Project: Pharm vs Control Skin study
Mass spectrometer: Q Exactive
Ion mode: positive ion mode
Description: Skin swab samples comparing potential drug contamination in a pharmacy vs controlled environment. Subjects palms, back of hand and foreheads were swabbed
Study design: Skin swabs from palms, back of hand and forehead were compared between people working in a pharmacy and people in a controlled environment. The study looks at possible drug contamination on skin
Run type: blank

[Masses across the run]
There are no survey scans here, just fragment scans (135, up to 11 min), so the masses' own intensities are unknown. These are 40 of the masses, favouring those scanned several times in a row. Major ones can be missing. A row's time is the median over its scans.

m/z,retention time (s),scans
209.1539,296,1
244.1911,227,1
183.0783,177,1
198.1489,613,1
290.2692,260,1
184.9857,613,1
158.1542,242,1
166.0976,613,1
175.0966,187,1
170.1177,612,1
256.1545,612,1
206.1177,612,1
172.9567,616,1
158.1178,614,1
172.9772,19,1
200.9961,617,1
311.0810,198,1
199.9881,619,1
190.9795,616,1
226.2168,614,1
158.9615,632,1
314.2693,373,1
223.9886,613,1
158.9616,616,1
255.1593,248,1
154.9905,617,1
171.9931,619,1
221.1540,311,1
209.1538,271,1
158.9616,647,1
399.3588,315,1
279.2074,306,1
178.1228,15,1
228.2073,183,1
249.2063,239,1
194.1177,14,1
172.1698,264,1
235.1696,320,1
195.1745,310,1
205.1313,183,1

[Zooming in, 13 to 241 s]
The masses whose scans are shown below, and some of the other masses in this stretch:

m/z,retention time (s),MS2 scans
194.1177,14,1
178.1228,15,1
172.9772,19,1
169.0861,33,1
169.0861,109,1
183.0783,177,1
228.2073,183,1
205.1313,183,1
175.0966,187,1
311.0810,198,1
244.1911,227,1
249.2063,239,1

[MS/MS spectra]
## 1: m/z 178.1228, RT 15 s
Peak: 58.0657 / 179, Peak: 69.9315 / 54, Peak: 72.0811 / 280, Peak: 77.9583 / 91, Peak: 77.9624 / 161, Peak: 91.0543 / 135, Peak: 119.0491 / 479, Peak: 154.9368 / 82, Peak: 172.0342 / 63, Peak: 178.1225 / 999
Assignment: Likely formula C11H15NO ([M+H]+, ion C11H16NO+). Confidence 0.95.
Peaks: 58.0657: C3H8N+ | 72.0811: C4H10N+ | 91.0543: C7H7+ | 119.0491: C8H7O+ | 178.1225: C11H16NO+ precursor
Possible structures for C11H16NO [M]+ (probability): trimethyl(phenacyl)azanium, C[N+](C)(C)CC(=O)c1ccccc1 (0.11) | not listed (0.89)

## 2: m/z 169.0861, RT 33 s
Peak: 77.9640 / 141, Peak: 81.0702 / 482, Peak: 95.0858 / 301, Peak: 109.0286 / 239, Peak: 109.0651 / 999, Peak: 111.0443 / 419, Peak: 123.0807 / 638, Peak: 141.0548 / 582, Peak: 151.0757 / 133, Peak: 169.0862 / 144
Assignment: Likely formula C9H12O3 ([M+H]+, ion C9H13O3+). Confidence 0.79.
Peaks: 81.0702: C6H9+ | 95.0858: C7H11+ | 109.0286: C6H5O2+ | 109.0651: C7H9O+ | 111.0443: C6H7O2+ | 123.0807: C8H11O+ | 141.0548: C7H9O3+ | 151.0757: C9H11O2+ | 169.0862: C9H13O3+ precursor
Possible structures for C9H12O3 [M+H]+ (probability): 3-methyl-2-(3-oxobutyl)-2H-furan-5-one, CC(=O)CCC1OC(=O)C=C1C (0.24) | CC(=O)CCC1=C(C)COC1=O (in silico) (0.08) | 3,5-dimethyl-5-(2-oxopropyl)furan-2-one, CC(=O)CC1(C)C=C(C)C(=O)O1 (0.05) | 2-(3-oxobutyl)cyclopentane-1,3-dione, CC(=O)CCC1C(=O)CCC1=O (0.03) | not listed (0.60)

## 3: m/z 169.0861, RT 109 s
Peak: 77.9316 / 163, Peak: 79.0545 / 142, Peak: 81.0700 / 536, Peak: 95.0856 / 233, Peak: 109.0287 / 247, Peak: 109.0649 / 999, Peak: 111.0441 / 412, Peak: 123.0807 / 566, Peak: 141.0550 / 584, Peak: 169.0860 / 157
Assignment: Likely formula C9H12O3 ([M+H]+, ion C9H13O3+). Confidence 0.78.
Peaks: 79.0545: C6H7+ | 81.0700: C6H9+ | 95.0856: C7H11+ | 109.0287: C6H5O2+ | 109.0649: C7H9O+ | 111.0441: C6H7O2+ | 123.0807: C8H11O+ | 141.0550: C7H9O3+ | 169.0860: C9H13O3+ precursor
Possible structures for C9H12O3 [M+H]+ (probability): 3-methyl-2-(3-oxobutyl)-2H-furan-5-one, CC(=O)CCC1OC(=O)C=C1C (0.24) | CC(=O)CCC1=C(C)COC1=O (in silico) (0.08) | 3,5-dimethyl-5-(2-oxopropyl)furan-2-one, CC(=O)CC1(C)C=C(C)C(=O)O1 (0.05) | 2-(3-oxobutyl)cyclopentane-1,3-dione, CC(=O)CCC1C(=O)CCC1=O (0.03) | not listed (0.60)

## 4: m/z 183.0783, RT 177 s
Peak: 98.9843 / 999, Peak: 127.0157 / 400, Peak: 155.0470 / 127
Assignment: C6H15O4P, seen as [M+H]+; assigned to Triethyl phosphate, CCOP(=O)(OCC)OCC. Confidence 0.98.
Peaks: 98.9843: H4O4P+ | 127.0157: C2H8O4P+ | 155.0470: C4H12O4P+
Possible structures for C6H15O4P [M+H]+ (probability): Triethyl phosphate, CCOP(=O)(OCC)OCC (0.98) | not listed (0.02)

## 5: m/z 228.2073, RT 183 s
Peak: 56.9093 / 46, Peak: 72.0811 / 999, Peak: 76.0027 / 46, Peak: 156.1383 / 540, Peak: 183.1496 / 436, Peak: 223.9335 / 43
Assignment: Composition C12H26N3O+; not identified further. Confidence 0.92.
Peaks: 72.0811: C4H10N+ | 156.1383: C9H18NO+ | 183.1496: C10H19N2O+

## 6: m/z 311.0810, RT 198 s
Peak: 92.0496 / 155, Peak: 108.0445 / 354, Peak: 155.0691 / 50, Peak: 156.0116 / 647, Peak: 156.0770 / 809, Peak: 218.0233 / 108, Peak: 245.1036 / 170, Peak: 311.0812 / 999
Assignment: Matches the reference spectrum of Sulfadimethoxine. Formula C12H14N4O4S, ion [M+H]+, structure COc1cc(NS(=O)(=O)c2ccc(N)cc2)nc(OC)n1. The isomer Sulfadoxine (COc1ncnc(NS(=O)(=O)c2ccc(N)cc2)c1OC) fits about as well.
Peaks: 92.0496: C6H6N+ | 108.0445: C6H6NO+ | 156.0116: C6H6NO2S+ | 156.0770: C6H10N3O2+ | 218.0233: C6H8N3O4S+ | 245.1036: C12H13N4O2+ | 311.0812: C12H15N4O4S+ precursor

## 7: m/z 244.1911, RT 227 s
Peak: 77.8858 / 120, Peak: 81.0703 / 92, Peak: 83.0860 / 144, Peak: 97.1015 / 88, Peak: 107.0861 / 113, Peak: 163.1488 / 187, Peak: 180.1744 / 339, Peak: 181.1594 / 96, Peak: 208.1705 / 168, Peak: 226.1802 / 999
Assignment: Likely formula C13H25NO3 ([M+H]+, ion C13H26NO3+). Confidence 0.97.
Peaks: 81.0703: C6H9+ | 83.0860: C6H11+ | 97.1015: C7H13+ | 107.0861: C8H11+ | 163.1488: C12H19+ | 180.1744: C12H22N+ | 181.1594: C12H21O+ | 208.1705: C13H22NO+ | 226.1802: C13H24NO2+
Possible structures for C13H25NO3 [M+H]+ (probability): 13-amino-13-oxotridecanoic acid, NC(=O)CCCCCCCCCCCC(=O)O (in silico) (0.21) | not listed (0.79)

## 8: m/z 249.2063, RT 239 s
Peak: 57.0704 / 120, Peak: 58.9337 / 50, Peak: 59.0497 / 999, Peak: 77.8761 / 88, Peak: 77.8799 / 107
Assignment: Likely formula C13H28O4 ([M+H]+, ion C13H29O4+). Confidence 0.91.
Peaks: 57.0704: C4H9+ | 59.0497: C3H7O+

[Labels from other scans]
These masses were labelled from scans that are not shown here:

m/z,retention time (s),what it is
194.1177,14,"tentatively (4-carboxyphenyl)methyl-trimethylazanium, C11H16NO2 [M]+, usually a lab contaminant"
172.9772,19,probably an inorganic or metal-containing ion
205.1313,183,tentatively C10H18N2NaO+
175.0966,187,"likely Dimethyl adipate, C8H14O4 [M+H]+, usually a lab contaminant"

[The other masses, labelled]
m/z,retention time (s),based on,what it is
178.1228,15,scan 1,probably C11H15NO [M+H]+
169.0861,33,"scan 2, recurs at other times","probably C9H12O3 [M+H]+ (perhaps background, or a peak's tail)"
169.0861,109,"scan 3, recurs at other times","probably C9H12O3 [M+H]+ (perhaps background, or a peak's tail)"
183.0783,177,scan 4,"Triethyl phosphate, C6H15O4P [M+H]+, usually a lab contaminant"
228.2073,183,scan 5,C12H26N3O+
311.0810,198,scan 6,"putatively Sulfadimethoxine or an isomer, C12H14N4O4S [M+H]+, often an added standard"
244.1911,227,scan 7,probably C13H25NO3 [M+H]+
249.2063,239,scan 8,probably C13H28O4 [M+H]+